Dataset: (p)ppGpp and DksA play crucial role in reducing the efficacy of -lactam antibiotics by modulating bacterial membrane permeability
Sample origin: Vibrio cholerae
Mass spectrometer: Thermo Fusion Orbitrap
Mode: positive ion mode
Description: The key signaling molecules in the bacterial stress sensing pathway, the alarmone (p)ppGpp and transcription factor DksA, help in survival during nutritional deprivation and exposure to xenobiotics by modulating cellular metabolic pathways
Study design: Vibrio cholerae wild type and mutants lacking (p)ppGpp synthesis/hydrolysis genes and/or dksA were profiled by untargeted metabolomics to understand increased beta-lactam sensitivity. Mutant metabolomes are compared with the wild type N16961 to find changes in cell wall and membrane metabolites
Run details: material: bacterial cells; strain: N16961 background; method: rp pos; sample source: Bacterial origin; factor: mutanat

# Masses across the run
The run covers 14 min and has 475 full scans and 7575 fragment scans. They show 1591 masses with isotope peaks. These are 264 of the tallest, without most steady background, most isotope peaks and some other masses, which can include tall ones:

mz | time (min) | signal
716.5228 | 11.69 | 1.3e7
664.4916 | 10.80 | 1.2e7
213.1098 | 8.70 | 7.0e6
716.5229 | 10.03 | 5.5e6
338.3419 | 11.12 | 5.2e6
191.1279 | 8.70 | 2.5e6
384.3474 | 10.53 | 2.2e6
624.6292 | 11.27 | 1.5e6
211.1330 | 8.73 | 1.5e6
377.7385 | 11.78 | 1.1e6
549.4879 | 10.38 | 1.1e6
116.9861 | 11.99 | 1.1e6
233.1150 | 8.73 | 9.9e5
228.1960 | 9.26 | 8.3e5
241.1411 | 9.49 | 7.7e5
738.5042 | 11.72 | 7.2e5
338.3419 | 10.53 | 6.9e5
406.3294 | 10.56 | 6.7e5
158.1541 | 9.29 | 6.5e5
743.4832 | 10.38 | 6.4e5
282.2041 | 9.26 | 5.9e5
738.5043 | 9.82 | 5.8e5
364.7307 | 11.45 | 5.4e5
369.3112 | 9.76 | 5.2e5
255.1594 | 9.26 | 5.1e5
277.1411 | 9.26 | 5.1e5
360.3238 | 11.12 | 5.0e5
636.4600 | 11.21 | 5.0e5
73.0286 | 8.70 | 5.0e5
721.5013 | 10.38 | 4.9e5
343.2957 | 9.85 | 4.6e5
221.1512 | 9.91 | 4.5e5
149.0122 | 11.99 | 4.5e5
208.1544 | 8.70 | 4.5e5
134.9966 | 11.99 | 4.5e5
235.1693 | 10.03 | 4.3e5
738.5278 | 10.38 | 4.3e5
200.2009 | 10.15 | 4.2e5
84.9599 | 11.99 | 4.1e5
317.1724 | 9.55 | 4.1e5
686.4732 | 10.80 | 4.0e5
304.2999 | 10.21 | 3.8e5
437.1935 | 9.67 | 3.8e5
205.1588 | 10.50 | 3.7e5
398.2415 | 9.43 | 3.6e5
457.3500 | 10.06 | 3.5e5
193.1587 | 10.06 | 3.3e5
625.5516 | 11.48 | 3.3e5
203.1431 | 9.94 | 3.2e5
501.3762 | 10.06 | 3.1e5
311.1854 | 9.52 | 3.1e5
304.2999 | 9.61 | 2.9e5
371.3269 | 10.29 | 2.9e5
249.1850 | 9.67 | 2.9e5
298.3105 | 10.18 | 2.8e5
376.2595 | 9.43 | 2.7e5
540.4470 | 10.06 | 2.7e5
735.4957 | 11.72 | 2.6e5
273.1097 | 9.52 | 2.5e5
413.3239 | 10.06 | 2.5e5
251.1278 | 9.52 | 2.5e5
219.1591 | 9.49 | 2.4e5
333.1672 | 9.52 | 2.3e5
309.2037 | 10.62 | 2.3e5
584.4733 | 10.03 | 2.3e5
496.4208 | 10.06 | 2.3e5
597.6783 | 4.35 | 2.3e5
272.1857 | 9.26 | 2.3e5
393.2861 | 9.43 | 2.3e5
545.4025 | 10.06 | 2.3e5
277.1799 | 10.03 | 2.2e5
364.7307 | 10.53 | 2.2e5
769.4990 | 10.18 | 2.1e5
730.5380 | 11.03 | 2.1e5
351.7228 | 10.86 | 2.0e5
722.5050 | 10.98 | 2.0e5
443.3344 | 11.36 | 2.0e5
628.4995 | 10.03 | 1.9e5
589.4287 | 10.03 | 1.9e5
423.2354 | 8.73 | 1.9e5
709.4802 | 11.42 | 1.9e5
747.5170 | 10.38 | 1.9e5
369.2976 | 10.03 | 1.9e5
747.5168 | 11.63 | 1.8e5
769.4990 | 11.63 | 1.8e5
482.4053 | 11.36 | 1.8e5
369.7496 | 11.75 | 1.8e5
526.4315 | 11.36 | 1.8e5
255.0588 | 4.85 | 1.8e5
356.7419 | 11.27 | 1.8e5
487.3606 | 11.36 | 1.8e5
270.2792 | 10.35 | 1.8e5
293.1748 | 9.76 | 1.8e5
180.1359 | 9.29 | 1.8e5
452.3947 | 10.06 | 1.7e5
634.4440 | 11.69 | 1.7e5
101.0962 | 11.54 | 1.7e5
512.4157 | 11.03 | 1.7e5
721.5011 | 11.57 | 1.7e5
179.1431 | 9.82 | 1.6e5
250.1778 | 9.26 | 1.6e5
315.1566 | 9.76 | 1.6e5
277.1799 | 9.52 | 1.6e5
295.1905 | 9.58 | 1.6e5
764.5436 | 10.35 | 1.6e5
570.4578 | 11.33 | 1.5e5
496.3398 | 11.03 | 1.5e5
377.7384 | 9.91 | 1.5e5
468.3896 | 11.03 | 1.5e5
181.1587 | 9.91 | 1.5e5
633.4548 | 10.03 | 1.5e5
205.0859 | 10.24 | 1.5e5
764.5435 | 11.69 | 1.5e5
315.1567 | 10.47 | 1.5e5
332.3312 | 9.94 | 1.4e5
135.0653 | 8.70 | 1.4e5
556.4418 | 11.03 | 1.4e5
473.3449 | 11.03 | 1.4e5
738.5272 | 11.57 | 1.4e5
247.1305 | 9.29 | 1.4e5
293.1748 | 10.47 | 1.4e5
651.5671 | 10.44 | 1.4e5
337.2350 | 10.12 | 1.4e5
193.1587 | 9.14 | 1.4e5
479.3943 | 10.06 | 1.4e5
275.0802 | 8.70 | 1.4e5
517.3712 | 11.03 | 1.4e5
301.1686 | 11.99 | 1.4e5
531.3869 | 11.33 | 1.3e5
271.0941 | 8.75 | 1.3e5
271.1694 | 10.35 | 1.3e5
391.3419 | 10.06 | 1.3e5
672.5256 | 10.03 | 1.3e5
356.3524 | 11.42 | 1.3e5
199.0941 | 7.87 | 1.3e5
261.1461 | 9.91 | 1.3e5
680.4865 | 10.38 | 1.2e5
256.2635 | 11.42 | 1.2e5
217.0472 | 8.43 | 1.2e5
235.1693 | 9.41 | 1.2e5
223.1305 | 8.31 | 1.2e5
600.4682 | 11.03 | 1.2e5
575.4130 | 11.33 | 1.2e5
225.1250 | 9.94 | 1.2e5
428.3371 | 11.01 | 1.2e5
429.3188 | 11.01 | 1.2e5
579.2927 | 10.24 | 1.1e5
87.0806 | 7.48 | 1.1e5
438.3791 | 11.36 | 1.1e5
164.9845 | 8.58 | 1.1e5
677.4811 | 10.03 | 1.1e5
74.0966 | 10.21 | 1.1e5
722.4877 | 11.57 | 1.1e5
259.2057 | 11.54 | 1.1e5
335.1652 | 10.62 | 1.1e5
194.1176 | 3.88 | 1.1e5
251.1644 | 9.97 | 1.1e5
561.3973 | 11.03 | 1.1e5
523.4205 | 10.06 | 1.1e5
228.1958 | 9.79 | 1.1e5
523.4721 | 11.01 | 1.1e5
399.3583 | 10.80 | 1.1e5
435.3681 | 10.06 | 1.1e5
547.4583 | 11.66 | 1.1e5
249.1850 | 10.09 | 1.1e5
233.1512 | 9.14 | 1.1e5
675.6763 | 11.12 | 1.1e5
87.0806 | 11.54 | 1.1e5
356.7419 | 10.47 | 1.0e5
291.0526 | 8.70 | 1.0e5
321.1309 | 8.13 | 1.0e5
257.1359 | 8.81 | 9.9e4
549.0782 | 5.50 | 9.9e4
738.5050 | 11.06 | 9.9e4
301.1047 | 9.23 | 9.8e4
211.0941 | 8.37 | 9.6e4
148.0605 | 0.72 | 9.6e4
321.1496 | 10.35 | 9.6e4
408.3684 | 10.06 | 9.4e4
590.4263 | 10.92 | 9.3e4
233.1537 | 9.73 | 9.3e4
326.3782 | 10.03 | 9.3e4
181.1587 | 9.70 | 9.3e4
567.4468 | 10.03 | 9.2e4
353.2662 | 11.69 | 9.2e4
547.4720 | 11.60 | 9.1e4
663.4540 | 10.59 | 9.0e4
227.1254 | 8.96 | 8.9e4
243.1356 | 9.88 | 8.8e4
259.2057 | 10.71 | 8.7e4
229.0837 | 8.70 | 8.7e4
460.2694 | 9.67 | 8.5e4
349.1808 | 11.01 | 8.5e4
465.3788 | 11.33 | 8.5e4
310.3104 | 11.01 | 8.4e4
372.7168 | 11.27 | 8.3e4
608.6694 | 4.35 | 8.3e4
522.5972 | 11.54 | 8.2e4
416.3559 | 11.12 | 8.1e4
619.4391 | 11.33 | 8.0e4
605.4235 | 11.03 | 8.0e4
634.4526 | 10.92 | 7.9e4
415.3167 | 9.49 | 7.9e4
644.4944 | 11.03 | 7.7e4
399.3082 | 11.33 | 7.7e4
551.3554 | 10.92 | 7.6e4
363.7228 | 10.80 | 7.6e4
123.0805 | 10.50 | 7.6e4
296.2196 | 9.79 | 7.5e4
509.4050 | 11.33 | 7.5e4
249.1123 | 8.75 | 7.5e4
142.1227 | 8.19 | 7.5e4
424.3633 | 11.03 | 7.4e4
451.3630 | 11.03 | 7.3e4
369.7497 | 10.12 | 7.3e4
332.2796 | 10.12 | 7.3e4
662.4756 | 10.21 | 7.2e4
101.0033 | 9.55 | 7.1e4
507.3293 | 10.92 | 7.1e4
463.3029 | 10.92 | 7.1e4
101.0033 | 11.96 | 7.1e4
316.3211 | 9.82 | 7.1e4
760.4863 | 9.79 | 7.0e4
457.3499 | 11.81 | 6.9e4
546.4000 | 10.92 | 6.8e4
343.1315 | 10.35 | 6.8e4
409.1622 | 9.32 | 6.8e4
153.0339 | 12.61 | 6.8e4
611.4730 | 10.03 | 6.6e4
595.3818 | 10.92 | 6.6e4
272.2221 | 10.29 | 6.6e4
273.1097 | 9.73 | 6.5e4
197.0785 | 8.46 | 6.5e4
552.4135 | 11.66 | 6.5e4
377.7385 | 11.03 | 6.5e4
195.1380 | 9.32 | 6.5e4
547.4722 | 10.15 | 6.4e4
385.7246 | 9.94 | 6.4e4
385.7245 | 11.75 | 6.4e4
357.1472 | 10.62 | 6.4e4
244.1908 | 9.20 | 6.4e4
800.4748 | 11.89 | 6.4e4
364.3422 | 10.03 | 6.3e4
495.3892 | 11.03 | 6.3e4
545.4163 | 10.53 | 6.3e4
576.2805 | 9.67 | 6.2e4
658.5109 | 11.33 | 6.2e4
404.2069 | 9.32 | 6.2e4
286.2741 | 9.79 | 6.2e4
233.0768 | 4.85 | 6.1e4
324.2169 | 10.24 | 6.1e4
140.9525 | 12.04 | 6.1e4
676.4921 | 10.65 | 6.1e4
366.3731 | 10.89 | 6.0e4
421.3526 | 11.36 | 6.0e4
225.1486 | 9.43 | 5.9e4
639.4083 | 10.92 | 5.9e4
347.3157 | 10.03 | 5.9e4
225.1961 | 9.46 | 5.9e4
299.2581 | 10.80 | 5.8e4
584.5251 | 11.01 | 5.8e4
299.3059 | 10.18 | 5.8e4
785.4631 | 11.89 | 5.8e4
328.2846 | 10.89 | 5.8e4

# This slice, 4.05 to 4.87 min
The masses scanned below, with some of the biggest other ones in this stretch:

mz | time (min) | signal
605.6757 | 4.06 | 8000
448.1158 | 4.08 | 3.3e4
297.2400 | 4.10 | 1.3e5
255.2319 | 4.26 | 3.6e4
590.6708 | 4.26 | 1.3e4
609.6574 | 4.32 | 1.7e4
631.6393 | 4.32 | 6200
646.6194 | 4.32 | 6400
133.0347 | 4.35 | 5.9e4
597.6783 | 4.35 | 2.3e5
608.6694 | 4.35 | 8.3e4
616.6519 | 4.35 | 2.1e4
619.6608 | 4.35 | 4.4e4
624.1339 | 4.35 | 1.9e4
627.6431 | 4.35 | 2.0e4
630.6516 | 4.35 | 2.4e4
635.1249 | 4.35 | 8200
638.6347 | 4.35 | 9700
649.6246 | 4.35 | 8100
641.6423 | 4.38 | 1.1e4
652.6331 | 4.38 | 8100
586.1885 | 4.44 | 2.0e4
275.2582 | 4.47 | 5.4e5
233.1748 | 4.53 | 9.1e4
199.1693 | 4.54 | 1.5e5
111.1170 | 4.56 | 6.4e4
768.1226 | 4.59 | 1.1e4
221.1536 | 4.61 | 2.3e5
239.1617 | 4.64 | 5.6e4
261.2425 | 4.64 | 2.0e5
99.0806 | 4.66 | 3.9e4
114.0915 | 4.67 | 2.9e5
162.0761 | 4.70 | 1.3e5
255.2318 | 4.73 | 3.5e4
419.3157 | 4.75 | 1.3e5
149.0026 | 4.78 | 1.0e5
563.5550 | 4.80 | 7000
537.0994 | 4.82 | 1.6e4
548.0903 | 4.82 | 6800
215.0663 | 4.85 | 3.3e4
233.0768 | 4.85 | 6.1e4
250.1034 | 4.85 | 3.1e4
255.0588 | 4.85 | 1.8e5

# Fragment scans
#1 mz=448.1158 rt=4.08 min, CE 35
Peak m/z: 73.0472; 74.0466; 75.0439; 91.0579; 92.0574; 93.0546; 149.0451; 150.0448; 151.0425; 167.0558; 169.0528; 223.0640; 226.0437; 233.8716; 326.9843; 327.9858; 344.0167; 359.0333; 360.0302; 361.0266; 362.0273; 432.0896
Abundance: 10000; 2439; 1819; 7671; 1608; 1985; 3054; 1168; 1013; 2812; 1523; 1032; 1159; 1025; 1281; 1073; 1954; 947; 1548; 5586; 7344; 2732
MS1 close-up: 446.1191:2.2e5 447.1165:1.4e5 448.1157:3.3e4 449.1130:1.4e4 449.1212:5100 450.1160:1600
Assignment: Reads as metal adduct ion. (p = 0.89)

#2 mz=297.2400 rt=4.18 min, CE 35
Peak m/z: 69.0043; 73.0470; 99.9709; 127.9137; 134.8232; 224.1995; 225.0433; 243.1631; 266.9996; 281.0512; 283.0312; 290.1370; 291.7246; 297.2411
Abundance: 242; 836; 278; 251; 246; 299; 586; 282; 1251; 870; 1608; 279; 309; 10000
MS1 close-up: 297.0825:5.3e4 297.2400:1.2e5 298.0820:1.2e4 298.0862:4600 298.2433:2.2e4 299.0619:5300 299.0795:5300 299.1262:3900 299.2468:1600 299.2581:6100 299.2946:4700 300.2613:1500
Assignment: Ion formula C16H34NaO3+; adduct and structure open. Another ion of the same compound would help confirm this.

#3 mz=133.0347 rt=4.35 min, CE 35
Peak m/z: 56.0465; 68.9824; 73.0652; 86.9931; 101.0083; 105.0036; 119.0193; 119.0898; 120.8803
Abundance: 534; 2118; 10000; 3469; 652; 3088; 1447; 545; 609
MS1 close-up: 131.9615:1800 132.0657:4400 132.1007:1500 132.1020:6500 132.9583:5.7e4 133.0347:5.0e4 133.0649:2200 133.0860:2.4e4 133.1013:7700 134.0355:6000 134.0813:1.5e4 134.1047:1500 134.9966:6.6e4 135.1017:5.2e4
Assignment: Likely magnesium adduct ion: MgC3H9O4+. (p = 0.97) The spectrum may be mixed.

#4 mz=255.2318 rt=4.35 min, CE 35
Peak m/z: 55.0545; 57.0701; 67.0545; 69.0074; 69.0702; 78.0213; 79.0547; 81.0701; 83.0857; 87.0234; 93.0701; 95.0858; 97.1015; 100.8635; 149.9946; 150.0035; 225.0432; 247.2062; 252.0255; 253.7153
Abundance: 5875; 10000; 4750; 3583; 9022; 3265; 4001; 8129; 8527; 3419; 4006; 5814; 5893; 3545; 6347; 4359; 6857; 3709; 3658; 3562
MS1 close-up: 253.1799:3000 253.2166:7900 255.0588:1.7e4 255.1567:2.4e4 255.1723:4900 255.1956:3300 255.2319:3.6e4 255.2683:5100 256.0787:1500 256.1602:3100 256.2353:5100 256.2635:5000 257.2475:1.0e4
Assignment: Likely formula C16H30O2 ([M+H]+, ion C16H31O2+). (p = 0.71) The spectrum may be mixed.
Peak formulas, by exact mass: 55.0545 = C4H7+; 57.0701 = C4H9+; 67.0545 = C5H7+; 69.0702 = C5H9+; 79.0547 = C6H7+; 81.0701 = C6H9+; 83.0857 = C6H11+; 93.0701 = C7H9+; 95.0858 = C7H11+; 97.1015 = C7H13+

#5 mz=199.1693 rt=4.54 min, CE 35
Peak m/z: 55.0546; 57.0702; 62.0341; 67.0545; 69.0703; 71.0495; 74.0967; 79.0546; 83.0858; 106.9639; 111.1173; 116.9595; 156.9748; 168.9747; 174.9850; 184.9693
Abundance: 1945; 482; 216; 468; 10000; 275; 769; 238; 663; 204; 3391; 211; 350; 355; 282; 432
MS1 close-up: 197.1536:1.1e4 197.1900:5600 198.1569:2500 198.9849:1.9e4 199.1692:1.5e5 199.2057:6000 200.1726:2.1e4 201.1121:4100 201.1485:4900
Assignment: Likely formula C12H22O2 ([M+H]+, ion C12H23O2+). (p = 0.87).
Peak formulas, by exact mass: 55.0546 = C4H7+; 57.0702 = C4H9+; 67.0545 = C5H7+; 69.0703 = C5H9+; 83.0858 = C6H11+; 111.1173 = C8H15+ (loss of C4H8O2)

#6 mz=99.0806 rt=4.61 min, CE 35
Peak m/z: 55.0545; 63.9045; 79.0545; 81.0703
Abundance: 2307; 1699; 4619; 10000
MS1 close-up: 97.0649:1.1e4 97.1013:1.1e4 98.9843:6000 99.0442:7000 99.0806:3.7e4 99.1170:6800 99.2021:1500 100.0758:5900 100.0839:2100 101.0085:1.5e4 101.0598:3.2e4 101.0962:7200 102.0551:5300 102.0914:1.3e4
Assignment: Likely formula C6H10O ([M+H]+, ion C6H11O+). (p = 0.77).
Ranked candidates for C6H10O [M+H]+: Cyclohexanone, O=C1CCCCC1, p=21%; 3-methylcyclopentanone, CC1CCC(=O)C1, p=8%; 4-hexen-3-one, CC=CC(=O)CC, p=7%; none of these, p=64%
Peak formulas, by exact mass: 55.0545 = C4H7+ (loss of C2H4O); 81.0703 = C6H9+ (loss of H2O)

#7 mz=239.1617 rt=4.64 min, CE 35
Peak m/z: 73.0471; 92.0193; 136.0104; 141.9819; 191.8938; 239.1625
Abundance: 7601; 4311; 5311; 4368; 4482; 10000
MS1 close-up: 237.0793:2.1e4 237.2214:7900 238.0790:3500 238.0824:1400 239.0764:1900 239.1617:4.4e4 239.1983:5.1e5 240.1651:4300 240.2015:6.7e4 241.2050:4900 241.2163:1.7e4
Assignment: Reads as siloxane background ion. This scan alone may not settle the call. (p = 0.93) The spectrum may be mixed.

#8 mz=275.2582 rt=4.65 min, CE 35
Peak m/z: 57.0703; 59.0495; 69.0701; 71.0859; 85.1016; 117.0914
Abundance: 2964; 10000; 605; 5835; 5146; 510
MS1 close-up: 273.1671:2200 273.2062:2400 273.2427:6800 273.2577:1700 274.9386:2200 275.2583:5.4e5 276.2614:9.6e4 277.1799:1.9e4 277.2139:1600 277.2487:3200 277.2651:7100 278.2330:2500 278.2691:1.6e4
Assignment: Likely formula C16H34O3 ([M+H]+, ion C16H35O3+). (p = 0.99).
Ranked candidates for C16H34O3 [M+H]+: 1-(1-decoxypropan-2-yloxy)propan-2-ol, CCCCCCCCCCOCC(C)OCC(C)O, p=11%; CC(C)CCCC(C)CCOCC(C)OCC(C)O (in silico), p=8%; none of these, p=81%
Peak formulas, by exact mass: 57.0703 = C4H9+; 59.0495 = C3H7O+; 69.0701 = C5H9+; 71.0859 = C5H11+; 85.1016 = C6H13+; 117.0914 = C6H13O2+

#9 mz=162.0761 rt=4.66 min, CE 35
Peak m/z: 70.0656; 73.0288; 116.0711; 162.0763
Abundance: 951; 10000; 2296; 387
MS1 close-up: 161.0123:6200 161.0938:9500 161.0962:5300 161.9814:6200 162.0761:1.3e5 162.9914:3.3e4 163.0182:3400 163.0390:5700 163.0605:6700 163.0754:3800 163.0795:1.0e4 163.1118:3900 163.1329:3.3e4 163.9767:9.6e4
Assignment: Ion formula C6H12NO4+; adduct and structure open. (p = 0.99).
Peak formulas, by exact mass: 70.0656 = C4H8N+ (loss of C2H4O4); 73.0288 = C3H5O2+ (loss of C3H7NO2); 116.0711 = C5H10NO2+ (loss of CH2O2); 162.0763 = C6H12NO4+ precursor

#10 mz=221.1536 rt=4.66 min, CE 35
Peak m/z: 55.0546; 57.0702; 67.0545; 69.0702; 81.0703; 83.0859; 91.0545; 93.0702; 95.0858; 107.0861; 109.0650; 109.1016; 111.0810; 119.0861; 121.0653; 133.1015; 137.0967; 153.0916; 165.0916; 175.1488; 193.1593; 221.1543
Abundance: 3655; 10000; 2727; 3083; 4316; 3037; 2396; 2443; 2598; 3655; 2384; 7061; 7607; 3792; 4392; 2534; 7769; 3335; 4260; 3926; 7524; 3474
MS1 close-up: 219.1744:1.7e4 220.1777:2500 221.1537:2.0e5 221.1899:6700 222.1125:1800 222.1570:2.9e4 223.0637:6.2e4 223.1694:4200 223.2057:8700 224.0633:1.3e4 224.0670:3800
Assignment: Ion formula C14H21O2+; adduct and structure open. (p = 1.00).
Peak formulas, by exact mass: 55.0546 = C4H7+; 57.0702 = C4H9+; 67.0545 = C5H7+; 69.0702 = C5H9+; 81.0703 = C6H9+; 83.0859 = C6H11+; 91.0545 = C7H7+; 93.0702 = C7H9+; 95.0858 = C7H11+; 107.0861 = C8H11+; 109.0650 = C7H9O+; 109.1016 = C8H13+; 111.0810 = C7H11O+; 119.0861 = C9H11+; 121.0653 = C8H9O+; 133.1015 = C10H13+ (loss of C4H8O2); 137.0967 = C9H13O+ (loss of C5H8O); 153.0916 = C9H13O2+ (loss of C5H8); 165.0916 = C10H13O2+ (loss of C4H8); 175.1488 = C13H19+ (loss of CH2O2); 193.1593 = C13H21O+ (loss of CO); 221.1543 = C14H21O2+ precursor

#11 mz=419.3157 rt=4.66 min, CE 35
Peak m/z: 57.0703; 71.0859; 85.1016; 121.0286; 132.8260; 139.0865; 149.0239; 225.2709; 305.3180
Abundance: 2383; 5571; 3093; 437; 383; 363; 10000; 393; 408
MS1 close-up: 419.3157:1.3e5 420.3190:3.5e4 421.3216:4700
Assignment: Ion C26H43O4+; neutral C26H42O4, RDBE 6; structure open.
Peak formulas, by exact mass: 57.0703 = C4H9+; 71.0859 = C5H11+; 85.1016 = C6H13+; 121.0286 = C7H5O2+; 149.0239 = C8H5O3+

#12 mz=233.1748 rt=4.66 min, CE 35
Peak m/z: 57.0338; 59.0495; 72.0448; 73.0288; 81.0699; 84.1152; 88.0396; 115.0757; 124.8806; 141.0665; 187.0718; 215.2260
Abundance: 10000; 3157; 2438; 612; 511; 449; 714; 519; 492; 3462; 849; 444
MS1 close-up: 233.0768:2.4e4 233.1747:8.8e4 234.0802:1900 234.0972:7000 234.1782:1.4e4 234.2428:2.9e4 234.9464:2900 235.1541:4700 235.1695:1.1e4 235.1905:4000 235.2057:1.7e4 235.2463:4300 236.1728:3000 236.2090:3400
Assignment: Ion formula C12H25O4+; adduct and structure open. (p = 0.92).
Peak formulas, by exact mass: 57.0338 = C3H5O+; 59.0495 = C3H7O+; 73.0288 = C3H5O2+; 81.0699 = C6H9+; 115.0757 = C6H11O2+

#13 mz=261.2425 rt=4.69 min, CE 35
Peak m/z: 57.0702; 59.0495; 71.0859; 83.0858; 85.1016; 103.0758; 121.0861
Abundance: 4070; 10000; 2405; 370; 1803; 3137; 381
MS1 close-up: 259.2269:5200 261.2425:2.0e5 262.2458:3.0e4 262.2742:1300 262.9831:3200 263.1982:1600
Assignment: Likely formula C15H32O3 ([M+H]+, ion C15H33O3+). (p = 0.97). Likely class: Organooxygen compounds.
Ranked candidates for C15H32O3 [M+H]+: 1-[2-(2-methoxyethoxy)ethoxy]decane, CCCCCCCCCCOCCOCCOC, p=45%; none of these, p=55%
Peak formulas, by exact mass: 57.0702 = C4H9+; 59.0495 = C3H7O+; 71.0859 = C5H11+; 85.1016 = C6H13+; 103.0758 = C5H11O2+

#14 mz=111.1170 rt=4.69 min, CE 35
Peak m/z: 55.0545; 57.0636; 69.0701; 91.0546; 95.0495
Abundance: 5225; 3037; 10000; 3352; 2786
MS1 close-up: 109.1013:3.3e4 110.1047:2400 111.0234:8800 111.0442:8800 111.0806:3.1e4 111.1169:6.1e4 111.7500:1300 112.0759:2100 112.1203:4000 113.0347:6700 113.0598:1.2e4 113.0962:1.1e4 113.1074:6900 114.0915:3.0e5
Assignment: Ion formula C8H15+; adduct and structure open. (p = 1.00).
Peak formulas, by exact mass: 55.0545 = C4H7+ (loss of C4H8); 69.0701 = C5H9+ (loss of C3H6)

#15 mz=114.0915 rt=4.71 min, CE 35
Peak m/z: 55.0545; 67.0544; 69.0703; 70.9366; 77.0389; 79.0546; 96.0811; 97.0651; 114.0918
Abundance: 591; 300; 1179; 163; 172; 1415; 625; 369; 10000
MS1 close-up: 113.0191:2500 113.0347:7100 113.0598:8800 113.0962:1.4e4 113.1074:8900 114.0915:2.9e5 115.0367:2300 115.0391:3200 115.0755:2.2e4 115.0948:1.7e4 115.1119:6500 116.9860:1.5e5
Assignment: Ion formula C6H12NO+; adduct and structure open. (p = 1.00).
Peak formulas, by exact mass: 55.0545 = C4H7+ (loss of C2H5NO); 67.0544 = C5H7+ (loss of CH5NO); 69.0703 = C5H9+ (loss of CH3NO); 79.0546 = C6H7+ (loss of H2O + NH3); 96.0811 = C6H10N+ (loss of H2O); 97.0651 = C6H9O+ (loss of NH3); 114.0918 = C6H12NO+ precursor

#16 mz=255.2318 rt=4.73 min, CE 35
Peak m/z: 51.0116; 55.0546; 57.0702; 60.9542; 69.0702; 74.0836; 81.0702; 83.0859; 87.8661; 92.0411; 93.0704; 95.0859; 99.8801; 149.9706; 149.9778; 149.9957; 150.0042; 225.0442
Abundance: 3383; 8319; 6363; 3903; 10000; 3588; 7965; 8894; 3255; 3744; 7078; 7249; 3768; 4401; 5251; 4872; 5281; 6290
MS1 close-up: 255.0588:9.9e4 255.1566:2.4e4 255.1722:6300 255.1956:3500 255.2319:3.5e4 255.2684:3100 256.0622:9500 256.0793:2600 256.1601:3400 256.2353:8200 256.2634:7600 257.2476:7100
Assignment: A weak lead: FA 16:1, C16H30O2, [M+H]+. (p = 0.60) The spectrum may be mixed.
Peak formulas, by exact mass: 55.0546 = C4H7+; 57.0702 = C4H9+; 69.0702 = C5H9+; 81.0702 = C6H9+; 83.0859 = C6H11+; 93.0704 = C7H9+; 95.0859 = C7H11+

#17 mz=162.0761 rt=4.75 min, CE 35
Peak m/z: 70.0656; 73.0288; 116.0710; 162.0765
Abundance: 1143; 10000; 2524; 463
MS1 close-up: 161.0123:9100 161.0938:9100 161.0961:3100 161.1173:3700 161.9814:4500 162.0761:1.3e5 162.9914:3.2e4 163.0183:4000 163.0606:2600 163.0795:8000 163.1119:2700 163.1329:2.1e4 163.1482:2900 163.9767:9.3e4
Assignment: Ion formula C6H12NO4+; adduct and structure open. (p = 0.99).
Peak formulas, by exact mass: 70.0656 = C4H8N+ (loss of C2H4O4); 73.0288 = C3H5O2+ (loss of C3H7NO2); 116.0710 = C5H10NO2+ (loss of CH2O2); 162.0765 = C6H12NO4+ precursor

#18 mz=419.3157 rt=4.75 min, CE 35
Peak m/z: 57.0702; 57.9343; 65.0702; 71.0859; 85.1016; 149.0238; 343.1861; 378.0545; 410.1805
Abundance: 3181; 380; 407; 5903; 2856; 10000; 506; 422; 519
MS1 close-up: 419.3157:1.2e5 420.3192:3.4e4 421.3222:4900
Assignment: C26H43O4+ fits the precursor's mass; [M+H]+ of C26H42O4. Structure not assigned.
Peak formulas, by exact mass: 57.0702 = C4H9+; 71.0859 = C5H11+; 85.1016 = C6H13+; 149.0238 = C8H5O3+

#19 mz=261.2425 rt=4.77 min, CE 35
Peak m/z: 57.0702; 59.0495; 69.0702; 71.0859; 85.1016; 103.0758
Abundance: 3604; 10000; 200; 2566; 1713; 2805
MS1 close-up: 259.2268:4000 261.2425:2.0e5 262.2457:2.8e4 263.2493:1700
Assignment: Likely formula C15H32O3 ([M+H]+, ion C15H33O3+). (p = 0.97).
Ranked candidates for C15H32O3 [M+H]+: 1-[2-(2-methoxyethoxy)ethoxy]decane, CCCCCCCCCCOCCOCCOC, p=45%; none of these, p=55%
Peak formulas, by exact mass: 57.0702 = C4H9+; 59.0495 = C3H7O+; 71.0859 = C5H11+; 85.1016 = C6H13+; 103.0758 = C5H11O2+

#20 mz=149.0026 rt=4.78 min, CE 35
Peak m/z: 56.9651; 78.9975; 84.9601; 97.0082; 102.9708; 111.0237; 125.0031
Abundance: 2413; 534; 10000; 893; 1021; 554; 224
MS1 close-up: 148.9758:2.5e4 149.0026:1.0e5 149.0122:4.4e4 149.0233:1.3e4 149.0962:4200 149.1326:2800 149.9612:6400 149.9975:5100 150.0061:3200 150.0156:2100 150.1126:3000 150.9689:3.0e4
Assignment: Likely calcium adduct ion: CaC5H5N2O+. (p = 0.70)

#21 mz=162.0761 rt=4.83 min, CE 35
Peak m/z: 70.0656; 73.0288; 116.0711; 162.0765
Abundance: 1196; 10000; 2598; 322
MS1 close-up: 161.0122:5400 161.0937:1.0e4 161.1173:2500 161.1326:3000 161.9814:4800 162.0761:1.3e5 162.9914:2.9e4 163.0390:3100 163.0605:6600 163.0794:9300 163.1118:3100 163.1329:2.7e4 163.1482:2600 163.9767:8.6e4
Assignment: Ion formula C6H12NO4+; adduct and structure open. (p = 0.99).
Peak formulas, by exact mass: 70.0656 = C4H8N+ (loss of C2H4O4); 73.0288 = C3H5O2+ (loss of C3H7NO2); 116.0711 = C5H10NO2+ (loss of CH2O2); 162.0765 = C6H12NO4+ precursor

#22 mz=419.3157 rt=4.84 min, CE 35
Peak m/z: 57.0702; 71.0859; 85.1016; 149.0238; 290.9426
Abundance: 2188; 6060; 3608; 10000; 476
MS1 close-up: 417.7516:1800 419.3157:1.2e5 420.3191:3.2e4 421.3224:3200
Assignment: Formula C26H42O4 ([M+H]+), rings plus double bonds: 6. No structure assigned.
Peak formulas, by exact mass: 57.0702 = C4H9+; 71.0859 = C5H11+; 85.1016 = C6H13+; 149.0238 = C8H5O3+

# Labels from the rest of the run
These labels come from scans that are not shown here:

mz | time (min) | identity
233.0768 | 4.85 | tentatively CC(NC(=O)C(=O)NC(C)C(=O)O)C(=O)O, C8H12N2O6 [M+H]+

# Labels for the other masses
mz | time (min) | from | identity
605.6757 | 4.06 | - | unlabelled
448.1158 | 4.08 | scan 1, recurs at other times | probably a metal adduct ion (perhaps background, or a peak's tail)
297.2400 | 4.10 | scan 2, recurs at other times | probably C16H34NaO3+ (perhaps background, or a peak's tail)
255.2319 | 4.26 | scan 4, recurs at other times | probably C16H30O2 [M+H]+ (the spectrum may be mixed) (perhaps background, or a peak's tail)
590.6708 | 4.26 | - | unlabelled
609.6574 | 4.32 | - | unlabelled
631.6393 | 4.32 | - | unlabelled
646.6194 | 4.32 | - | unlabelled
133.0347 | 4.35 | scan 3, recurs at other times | probably a magnesium adduct ion (perhaps background, or a peak's tail)
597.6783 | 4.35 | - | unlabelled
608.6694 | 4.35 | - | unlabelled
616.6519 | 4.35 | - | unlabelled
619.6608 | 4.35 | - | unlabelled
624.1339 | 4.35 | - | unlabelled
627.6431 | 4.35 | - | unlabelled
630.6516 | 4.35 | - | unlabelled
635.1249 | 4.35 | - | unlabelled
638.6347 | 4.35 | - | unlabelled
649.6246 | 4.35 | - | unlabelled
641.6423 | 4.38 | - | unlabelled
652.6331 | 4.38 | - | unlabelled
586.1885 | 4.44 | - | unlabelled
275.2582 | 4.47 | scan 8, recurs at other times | probably C16H34O3 [M+H]+ (perhaps background, or a peak's tail)
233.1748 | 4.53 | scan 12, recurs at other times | C12H25O4+ (perhaps background, or a peak's tail)
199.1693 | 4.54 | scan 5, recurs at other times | probably C12H22O2 [M+H]+ (perhaps background, or a peak's tail)
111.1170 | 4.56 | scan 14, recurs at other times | C8H15+ (perhaps background, or a peak's tail)
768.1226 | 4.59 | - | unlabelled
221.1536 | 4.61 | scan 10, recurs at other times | C14H21O2+ (perhaps background, or a peak's tail)
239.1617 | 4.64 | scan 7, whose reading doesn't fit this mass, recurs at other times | unlabelled (perhaps background, or a peak's tail)
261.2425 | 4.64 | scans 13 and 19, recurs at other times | probably C15H32O3 [M+H]+ (perhaps background, or a peak's tail)
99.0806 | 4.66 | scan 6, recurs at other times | probably C6H10O [M+H]+ (perhaps background, or a peak's tail)
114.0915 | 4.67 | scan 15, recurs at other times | C6H12NO+ (perhaps background, or a peak's tail)
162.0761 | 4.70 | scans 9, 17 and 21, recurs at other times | C6H12NO4+ (perhaps background, or a peak's tail)
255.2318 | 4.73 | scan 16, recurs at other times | tentatively FA 16:1, C16H30O2 [M+H]+ (the spectrum may be mixed) (perhaps background, or a peak's tail)
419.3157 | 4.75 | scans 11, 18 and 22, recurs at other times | probably C26H42O4 [M+H]+ (perhaps background, or a peak's tail)
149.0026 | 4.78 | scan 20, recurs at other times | probably a calcium adduct ion (perhaps background, or a peak's tail)
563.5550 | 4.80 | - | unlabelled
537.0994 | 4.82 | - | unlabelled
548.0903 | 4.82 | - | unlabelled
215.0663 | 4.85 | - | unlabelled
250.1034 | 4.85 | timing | probably [M+NH4]+ of the molecule that gives 233.0768 (tentatively CC(NC(=O)C(=O)NC(C)C(=O)O)C(=O)O)
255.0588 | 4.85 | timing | probably [M+Na]+ of the molecule that gives 233.0768 (tentatively CC(NC(=O)C(=O)NC(C)C(=O)O)C(=O)O)

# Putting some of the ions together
- At 4.85 min, 3 masses probably come from one molecule, tentatively CC(NC(=O)C(=O)NC(C)C(=O)O)C(=O)O (C8H12N2O6): 233.0768 [M+H]+, 255.0588 [M+Na]+ and 250.1034 [M+NH4]+.